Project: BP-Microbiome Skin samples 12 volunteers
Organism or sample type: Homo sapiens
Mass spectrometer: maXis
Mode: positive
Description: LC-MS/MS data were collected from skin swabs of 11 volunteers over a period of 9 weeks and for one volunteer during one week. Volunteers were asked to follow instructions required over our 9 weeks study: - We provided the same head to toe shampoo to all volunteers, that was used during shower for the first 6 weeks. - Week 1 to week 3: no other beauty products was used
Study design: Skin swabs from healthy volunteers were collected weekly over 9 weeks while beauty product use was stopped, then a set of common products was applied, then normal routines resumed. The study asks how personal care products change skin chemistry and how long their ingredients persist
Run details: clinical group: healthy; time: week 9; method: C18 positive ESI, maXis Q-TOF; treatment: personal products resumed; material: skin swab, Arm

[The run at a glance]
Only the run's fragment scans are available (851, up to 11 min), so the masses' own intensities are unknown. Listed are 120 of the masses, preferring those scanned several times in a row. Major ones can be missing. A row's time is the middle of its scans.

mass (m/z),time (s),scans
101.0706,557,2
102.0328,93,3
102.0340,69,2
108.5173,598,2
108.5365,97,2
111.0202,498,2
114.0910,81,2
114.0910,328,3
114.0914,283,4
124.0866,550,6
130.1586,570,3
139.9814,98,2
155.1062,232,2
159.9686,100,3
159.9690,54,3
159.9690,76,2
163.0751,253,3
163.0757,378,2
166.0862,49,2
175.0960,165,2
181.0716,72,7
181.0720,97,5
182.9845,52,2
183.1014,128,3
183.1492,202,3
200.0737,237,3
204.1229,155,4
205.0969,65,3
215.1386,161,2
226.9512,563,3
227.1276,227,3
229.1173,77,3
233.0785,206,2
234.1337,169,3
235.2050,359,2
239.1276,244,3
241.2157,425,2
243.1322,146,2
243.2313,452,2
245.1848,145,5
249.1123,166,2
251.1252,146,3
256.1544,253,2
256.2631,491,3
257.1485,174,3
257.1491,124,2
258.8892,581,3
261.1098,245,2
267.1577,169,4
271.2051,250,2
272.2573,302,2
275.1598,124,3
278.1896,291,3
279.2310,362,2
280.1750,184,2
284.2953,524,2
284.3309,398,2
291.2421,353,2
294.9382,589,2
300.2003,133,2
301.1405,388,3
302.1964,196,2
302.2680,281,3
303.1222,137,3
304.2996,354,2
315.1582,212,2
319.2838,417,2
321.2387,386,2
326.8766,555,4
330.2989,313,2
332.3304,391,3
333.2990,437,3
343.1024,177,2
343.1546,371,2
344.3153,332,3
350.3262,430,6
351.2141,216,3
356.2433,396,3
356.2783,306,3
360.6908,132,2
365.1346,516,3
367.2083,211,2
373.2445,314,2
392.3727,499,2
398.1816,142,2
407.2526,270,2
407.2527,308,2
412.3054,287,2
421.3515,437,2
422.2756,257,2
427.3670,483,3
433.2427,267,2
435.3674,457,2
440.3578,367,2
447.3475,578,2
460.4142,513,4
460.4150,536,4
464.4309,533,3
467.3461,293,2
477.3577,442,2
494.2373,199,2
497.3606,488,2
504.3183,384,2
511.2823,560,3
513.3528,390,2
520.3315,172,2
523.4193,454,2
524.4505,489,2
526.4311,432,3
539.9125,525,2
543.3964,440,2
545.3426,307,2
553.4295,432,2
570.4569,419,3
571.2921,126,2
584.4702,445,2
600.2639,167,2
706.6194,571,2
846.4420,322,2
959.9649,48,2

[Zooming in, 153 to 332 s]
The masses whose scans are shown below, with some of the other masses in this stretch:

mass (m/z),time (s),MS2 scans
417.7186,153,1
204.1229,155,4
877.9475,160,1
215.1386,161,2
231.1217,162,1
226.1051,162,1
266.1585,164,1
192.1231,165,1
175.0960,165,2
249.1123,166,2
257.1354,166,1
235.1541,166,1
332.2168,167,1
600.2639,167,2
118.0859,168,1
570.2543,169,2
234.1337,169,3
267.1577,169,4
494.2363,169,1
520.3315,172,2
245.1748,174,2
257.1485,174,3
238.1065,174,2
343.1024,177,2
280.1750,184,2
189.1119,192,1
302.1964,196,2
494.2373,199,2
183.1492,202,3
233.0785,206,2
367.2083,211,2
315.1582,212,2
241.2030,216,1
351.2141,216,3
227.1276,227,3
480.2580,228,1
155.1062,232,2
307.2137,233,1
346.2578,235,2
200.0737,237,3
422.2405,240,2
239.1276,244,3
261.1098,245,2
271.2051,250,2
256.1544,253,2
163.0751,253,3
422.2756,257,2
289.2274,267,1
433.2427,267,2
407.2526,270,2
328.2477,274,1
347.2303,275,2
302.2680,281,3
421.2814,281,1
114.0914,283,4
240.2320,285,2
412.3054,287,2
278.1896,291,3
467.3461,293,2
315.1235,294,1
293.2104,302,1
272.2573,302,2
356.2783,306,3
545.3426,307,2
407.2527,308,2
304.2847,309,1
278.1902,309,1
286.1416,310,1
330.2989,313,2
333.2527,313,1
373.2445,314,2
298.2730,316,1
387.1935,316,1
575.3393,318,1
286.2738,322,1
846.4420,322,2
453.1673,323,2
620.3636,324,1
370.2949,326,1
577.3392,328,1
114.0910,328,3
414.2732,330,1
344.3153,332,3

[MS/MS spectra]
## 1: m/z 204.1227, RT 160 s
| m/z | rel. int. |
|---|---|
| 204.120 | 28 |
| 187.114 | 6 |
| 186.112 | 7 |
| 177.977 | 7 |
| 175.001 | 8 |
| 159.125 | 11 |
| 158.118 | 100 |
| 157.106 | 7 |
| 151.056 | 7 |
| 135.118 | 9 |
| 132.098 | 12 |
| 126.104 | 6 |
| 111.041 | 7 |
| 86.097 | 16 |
The ion is C9H18NO4+. (p = 0.98). Likely class: Carboxylic acids and derivatives. A better scan would help confirm this.
Fragment ions: 186.112 C9H16NO3+ loss of H2O; 158.118 C8H16NO2+ loss of CH2O2; 86.097 C5H12N+ loss of C4H6O4

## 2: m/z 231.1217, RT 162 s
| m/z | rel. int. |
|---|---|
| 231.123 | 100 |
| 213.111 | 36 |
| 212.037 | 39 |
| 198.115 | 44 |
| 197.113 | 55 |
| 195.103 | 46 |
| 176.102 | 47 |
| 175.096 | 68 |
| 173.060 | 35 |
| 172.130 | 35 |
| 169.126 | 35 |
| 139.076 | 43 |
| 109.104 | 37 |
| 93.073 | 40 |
Best ion formula, uncertain: C11H19O5+. A better scan would help confirm this. Some main peaks are unassigned, so the spectrum may be mixed.

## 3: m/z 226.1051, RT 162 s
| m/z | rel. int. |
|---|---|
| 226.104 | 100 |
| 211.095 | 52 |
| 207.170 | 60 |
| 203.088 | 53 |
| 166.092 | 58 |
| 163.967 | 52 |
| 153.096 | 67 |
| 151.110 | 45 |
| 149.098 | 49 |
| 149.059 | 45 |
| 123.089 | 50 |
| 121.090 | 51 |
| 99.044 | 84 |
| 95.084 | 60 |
The ion is C9H17NNaO4+. Another ion of the same compound would help confirm this.

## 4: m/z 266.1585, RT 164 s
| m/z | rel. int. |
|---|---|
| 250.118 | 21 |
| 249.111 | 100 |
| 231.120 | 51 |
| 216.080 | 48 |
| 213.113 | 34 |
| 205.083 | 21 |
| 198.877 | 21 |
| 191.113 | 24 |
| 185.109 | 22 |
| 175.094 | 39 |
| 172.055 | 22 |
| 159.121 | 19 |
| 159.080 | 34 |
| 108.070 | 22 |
Best ion formula, uncertain: C11H24NO6+. A better scan would help confirm this. Some main peaks are unassigned, so the spectrum may be mixed.

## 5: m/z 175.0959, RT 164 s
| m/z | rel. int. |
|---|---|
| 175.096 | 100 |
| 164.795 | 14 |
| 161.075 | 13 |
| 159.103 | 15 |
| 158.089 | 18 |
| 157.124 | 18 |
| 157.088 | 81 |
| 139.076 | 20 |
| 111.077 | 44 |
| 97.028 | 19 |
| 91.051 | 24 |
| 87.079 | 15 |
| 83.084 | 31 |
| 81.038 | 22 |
The ion is C8H15O4+. A better scan would help confirm this.

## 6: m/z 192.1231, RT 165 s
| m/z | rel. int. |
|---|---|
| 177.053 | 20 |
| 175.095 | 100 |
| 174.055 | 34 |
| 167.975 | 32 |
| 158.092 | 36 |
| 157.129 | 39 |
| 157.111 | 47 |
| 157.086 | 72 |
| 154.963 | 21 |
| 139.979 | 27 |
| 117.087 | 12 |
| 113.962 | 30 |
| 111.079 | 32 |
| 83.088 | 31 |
Best ion formula, uncertain: C8H18NO4+.

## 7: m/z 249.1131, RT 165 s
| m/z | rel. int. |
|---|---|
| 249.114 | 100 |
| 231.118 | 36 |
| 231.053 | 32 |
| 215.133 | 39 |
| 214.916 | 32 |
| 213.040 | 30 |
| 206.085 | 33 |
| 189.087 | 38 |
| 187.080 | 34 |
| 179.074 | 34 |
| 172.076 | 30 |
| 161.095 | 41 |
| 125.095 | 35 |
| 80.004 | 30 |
Best ion formula, uncertain: C14H17O4+. Some main peaks are unassigned, so the spectrum may be mixed.

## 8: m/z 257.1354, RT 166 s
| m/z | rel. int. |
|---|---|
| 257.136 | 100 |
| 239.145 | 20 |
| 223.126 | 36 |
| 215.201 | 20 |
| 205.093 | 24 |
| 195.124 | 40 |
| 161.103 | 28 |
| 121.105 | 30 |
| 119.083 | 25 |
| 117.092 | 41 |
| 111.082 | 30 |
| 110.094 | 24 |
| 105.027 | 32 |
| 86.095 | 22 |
By mass alone: 86.095 C5H12N+. No confident formula. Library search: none.

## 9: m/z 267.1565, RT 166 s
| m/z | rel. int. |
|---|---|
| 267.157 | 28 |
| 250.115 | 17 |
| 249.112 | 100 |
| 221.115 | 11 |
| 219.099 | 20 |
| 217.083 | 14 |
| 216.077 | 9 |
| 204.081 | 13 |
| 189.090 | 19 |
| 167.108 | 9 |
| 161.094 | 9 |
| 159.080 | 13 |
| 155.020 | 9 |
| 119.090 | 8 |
Best ion formula, uncertain: C15H23O4+. A better scan would help confirm this. Some main peaks are unassigned, so the spectrum may be mixed.

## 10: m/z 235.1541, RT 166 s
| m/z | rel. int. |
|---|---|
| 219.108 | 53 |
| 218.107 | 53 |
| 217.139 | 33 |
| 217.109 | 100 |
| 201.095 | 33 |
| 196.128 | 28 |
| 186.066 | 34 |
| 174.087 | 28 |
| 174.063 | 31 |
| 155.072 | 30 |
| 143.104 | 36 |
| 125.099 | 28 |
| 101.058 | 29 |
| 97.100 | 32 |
By mass alone: 97.100 C7H13+. No confident formula. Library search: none.

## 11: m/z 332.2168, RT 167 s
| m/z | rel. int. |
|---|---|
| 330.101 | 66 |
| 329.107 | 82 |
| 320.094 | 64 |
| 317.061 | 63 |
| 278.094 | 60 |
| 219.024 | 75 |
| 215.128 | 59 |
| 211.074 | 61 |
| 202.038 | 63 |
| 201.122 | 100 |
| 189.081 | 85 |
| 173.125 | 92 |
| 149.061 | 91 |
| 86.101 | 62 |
Best ion formula, uncertain: C15H30N3O5+. This spectrum alone may not be enough to confirm it. Some main peaks are unassigned, so the spectrum may be mixed.

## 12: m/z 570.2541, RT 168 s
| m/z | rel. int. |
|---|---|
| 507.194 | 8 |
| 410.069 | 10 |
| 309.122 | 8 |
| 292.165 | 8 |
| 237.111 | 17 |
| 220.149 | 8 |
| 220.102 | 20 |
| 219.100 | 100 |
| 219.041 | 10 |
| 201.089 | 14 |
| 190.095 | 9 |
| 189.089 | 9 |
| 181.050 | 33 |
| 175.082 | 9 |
C27H40NO12+; most likely C27H36O12 as [M+NH4]+. No structure assigned. (p = 0.74).
Fragment ions: 237.111 C13H17O4+; 219.100 C13H15O3+; 181.050 C9H9O4+
Chance of each structure for C27H36O12 [M+NH4]+: COc1cc2c(cc1O)C(c1cc(OC)c(O)c(OC)c1)C(CO)C(COC1OC(CO)C(O)C(O)C1O)C2: 0.18; 5'-Methoxyisolariciresinol 3alpha-O-beta-glucopyranoside, COc1cc2c(cc1O)C(c1cc(OC)c(O)c(OC)c1)C(COC1OC(CO)C(O)C(O)C1O)C(CO)C2: 0.17; other: 0.65

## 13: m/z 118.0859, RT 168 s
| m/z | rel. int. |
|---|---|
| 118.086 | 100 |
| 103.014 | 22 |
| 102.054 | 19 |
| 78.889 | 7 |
Best ion formula, uncertain: C5H12NO2+.

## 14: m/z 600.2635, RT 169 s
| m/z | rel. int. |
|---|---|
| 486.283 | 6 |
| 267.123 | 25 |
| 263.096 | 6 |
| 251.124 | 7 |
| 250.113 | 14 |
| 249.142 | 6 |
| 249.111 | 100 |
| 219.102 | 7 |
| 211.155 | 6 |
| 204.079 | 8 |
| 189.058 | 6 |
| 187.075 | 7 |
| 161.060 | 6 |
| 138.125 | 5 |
Tentatively Lyoniresinol 9'-glucoside, COc1cc(C2c3c(cc(OC)c(O)c3OC)CC(CO)C2COC2OC(CO)C(O)C(O)C2O)cc(OC)c1O or a related isomer (C28H38O13, [M+NH4]+). (p = 0.61).
Fragment ions: 267.123 C14H19O5+; 249.111 C14H17O4+; 219.102 C13H15O3+; 204.079 C15H10N+; 187.075 C12H11O2+; 161.060 C10H9O2+

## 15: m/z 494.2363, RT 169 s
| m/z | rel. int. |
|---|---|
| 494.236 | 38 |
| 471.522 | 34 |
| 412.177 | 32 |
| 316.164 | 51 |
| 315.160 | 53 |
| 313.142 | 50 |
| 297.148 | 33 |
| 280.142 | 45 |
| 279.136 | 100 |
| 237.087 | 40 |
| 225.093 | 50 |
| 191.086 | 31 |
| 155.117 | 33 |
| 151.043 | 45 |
Best ion formula, uncertain: C25H36NO9+. A better scan would help confirm this.

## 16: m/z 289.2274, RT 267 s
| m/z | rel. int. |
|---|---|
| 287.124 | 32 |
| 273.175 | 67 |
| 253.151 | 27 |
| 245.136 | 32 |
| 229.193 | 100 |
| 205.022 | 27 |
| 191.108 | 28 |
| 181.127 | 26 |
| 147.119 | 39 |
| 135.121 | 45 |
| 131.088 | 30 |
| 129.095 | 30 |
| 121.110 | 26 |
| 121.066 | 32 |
No confident formula. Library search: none.

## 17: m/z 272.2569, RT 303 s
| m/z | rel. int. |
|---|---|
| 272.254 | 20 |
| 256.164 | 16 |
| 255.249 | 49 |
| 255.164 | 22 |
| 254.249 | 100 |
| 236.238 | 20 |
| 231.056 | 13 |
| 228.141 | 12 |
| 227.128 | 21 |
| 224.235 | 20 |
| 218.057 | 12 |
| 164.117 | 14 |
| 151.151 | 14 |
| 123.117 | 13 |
Best ion formula, uncertain: C16H34NO2+. Some main peaks are unassigned, so the spectrum may be mixed.

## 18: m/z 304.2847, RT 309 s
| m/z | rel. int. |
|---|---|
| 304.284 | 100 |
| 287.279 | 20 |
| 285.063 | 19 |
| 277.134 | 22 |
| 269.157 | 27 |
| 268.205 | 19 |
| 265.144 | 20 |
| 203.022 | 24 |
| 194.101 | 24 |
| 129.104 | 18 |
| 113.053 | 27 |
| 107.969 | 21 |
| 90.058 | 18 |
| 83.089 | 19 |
Best ion formula, uncertain: C17H38NO3+. A better scan would help confirm this. Some main peaks are unassigned, so the spectrum may be mixed.

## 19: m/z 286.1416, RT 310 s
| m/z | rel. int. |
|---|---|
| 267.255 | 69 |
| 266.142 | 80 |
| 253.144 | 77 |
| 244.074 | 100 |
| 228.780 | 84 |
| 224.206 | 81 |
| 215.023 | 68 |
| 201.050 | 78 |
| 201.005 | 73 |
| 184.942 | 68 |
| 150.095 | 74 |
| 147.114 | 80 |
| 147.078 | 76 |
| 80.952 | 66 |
No confident formula. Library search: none.

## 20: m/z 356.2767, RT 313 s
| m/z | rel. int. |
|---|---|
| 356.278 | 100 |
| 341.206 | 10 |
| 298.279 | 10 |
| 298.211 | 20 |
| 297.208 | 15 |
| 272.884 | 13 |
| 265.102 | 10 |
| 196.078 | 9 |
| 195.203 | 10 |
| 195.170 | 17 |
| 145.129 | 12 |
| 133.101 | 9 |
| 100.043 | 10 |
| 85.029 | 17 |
Best ion formula, uncertain: C20H38NO4+. A better scan would help confirm this.

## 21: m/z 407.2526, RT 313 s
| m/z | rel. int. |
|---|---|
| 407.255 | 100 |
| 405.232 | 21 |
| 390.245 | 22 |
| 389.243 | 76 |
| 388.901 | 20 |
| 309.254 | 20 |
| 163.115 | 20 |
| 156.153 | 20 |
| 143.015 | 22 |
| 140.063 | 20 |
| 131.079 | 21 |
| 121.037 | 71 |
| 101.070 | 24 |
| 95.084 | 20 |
Precursor loses H2O to 389.243. By mass alone: 101.070 C4H9N2O+. No confident formula. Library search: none.

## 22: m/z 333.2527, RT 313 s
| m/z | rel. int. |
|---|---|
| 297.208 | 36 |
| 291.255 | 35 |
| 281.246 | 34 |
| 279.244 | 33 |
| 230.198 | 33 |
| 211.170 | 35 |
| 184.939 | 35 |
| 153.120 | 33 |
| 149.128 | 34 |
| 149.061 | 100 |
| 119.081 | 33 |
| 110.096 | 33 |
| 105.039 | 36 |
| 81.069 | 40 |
By mass alone: 110.096 C7H12N+. No confident formula. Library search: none.

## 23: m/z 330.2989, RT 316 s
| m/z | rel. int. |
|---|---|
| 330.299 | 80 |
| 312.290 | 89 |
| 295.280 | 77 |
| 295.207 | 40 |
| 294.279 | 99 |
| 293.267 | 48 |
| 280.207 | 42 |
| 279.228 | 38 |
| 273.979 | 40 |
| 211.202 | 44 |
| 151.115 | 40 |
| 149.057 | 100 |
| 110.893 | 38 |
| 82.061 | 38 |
Best ion formula, uncertain: C19H40NO3+. A better scan would help confirm this. Some main peaks are unassigned, so the spectrum may be mixed.

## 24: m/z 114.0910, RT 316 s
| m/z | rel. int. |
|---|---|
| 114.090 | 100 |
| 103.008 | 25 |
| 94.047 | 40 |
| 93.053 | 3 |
The ion is C6H12NO+. A better scan would help confirm this.

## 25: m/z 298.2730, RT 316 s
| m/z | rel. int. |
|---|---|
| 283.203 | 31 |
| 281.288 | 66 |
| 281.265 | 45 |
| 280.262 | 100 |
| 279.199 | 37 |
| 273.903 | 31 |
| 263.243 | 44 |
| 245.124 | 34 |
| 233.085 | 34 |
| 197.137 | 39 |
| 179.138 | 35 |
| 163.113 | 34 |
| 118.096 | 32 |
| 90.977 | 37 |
Best ion formula, uncertain: C18H36NO2+. Some main peaks are unassigned, so the spectrum may be mixed.

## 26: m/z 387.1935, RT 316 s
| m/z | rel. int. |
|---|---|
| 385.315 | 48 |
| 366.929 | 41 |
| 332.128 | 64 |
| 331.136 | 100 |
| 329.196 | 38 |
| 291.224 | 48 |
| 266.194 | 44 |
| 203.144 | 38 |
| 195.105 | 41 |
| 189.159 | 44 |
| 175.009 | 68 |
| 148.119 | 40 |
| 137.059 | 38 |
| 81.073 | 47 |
Best ion formula, uncertain: C21H27N2O5+. A better scan would help confirm this. Some main peaks are unassigned, so the spectrum may be mixed.

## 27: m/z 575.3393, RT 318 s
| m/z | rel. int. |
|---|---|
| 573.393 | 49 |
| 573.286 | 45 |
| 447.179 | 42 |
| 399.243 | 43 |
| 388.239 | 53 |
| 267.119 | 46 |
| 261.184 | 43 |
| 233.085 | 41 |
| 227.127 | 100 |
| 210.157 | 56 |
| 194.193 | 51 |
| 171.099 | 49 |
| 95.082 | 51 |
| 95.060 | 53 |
The ion is C29H51O11+. A better scan would help confirm this. Some main peaks are unassigned, so the spectrum may be mixed.

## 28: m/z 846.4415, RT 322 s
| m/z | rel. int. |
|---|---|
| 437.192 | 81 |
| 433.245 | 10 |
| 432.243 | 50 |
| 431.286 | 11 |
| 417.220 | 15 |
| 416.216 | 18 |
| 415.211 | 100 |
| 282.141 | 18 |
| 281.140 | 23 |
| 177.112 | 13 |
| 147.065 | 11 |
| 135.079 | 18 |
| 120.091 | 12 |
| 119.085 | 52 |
C48H64NO12+; most likely C24H30O6 as [2M+NH4]+. No structure assigned. Another ion of the same compound would help confirm this. (p = 0.78).
Fragment ions: 432.243 C17H38NO11+; 417.220 C31H29O+; 415.211 C24H31O6+; 281.140 C15H21O5+; 147.065 C6H11O4+; 135.079 C9H11O+; 119.085 C9H11+

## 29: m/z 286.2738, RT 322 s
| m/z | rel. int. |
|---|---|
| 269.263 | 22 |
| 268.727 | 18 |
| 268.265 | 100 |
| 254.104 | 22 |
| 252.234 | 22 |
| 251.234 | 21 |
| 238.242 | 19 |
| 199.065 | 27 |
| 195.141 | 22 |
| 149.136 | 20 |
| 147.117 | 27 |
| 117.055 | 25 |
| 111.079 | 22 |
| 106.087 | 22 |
The ion is C17H36NO2+.

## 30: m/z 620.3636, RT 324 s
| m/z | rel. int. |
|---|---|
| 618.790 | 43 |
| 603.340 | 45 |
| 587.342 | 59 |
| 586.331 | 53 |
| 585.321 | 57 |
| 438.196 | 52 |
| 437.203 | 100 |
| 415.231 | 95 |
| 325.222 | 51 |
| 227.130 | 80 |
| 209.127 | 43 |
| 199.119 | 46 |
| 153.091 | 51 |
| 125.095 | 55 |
The ion is C30H54NO12+. A better scan would help confirm this. (p = 0.95).
Fragment ions: 603.340 C30H51O12+ loss of NH3; 438.196 C18H32NO11+ loss of C12H22O; 437.203 C19H33O11+ loss of C11H21NO; 415.231 C21H35O8+; 325.222 C15H33O7+; 153.091 C9H13O2+; 125.095 C8H13O+

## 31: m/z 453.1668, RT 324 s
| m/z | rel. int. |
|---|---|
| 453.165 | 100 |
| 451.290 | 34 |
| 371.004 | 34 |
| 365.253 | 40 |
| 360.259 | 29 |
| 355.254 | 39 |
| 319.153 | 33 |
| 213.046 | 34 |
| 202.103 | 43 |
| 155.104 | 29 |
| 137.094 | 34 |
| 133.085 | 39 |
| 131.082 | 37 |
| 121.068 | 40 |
Comes out with scan 28, and together they fit one molecule, C24H30O6, as [2M+NH4]+ there and [M+K]+ here. So this ion is probably C24H30KO6+.

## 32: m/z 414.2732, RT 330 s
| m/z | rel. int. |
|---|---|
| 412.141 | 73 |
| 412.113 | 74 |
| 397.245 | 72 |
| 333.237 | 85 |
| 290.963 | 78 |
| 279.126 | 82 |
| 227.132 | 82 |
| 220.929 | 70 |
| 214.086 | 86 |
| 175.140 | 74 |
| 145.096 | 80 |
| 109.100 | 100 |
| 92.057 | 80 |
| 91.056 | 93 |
Precursor loses NH3 to 397.245. By mass alone: 145.096 C6H13N2O2+. No confident formula. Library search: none.

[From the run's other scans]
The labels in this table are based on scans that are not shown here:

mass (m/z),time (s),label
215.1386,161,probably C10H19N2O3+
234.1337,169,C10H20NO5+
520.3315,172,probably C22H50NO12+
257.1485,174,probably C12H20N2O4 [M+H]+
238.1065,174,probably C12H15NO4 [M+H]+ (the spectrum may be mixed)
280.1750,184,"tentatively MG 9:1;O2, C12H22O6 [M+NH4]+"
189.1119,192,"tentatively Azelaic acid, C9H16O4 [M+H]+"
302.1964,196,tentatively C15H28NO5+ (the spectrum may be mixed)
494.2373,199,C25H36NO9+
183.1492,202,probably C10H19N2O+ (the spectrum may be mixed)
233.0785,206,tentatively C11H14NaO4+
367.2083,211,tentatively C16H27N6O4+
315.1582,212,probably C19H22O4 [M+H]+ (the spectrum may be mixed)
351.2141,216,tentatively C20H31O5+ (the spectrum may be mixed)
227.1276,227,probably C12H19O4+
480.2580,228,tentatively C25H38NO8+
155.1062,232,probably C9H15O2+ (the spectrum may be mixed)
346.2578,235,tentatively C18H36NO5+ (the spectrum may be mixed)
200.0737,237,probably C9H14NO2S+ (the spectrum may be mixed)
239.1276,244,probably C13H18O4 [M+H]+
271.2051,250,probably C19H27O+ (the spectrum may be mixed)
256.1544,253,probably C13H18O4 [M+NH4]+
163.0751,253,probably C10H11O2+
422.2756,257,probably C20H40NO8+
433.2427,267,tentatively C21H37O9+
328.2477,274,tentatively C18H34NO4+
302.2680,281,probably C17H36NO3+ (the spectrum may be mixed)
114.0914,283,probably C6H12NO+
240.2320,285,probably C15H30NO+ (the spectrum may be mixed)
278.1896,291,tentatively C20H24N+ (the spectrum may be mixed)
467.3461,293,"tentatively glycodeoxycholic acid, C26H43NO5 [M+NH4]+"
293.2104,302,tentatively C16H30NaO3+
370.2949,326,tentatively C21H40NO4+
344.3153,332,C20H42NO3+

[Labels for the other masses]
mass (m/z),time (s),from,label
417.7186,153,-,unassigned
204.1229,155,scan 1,probably C9H18NO4+
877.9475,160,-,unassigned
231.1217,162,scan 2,tentatively C11H19O5+ (the spectrum may be mixed)
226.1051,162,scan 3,probably C9H17NNaO4+
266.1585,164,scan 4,tentatively C11H24NO6+ (the spectrum may be mixed)
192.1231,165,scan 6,tentatively C8H18NO4+
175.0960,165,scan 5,probably C8H15O4+
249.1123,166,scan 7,tentatively C14H17O4+ (the spectrum may be mixed)
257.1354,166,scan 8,unassigned
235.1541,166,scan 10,unassigned
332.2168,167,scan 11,tentatively C15H30N3O5+ (the spectrum may be mixed)
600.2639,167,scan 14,"tentatively Lyoniresinol 9'-glucoside or an isomer, C28H38O13 [M+NH4]+"
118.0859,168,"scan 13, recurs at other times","tentatively C5H12NO2+ (perhaps background, or a peak's tail)"
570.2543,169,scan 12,probably C27H36O12 [M+NH4]+
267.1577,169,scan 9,tentatively C15H23O4+ (the spectrum may be mixed)
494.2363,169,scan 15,tentatively C25H36NO9+
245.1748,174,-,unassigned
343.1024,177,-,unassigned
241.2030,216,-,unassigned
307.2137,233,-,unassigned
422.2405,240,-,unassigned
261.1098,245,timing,probably [M+Na]+ of the molecule that gives 239.1276 (C13H18O4)
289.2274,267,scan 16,unassigned
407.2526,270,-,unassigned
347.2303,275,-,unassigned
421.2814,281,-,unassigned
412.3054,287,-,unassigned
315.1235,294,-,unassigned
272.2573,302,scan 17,tentatively C16H34NO2+ (the spectrum may be mixed)
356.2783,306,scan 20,tentatively C20H38NO4+
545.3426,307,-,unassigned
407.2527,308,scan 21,unassigned
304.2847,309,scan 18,tentatively C17H38NO3+ (the spectrum may be mixed)
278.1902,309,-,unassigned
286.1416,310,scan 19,unassigned
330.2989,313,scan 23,tentatively C19H40NO3+ (the spectrum may be mixed)
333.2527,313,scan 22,unassigned
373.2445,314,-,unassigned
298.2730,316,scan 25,tentatively C18H36NO2+ (the spectrum may be mixed)
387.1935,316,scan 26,tentatively C21H27N2O5+ (the spectrum may be mixed)
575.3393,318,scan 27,probably C29H51O11+ (the spectrum may be mixed)
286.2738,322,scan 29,probably C17H36NO2+
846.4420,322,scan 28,probably C24H30O6 [2M+NH4]+
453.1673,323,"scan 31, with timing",probably [M+K]+ of the molecule that gives 846.4420 (C24H30O6)
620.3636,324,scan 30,probably C30H54NO12+
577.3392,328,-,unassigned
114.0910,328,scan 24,probably C6H12NO+
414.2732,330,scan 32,unassigned

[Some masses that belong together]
- At 244 s, 2 masses probably come from one molecule, C13H18O4: 239.1276 [M+H]+ and 261.1098 [M+Na]+.
- At 322 s, 2 masses probably come from one molecule, C24H30O6: 846.4420 [2M+NH4]+ and 453.1673 [M+K]+.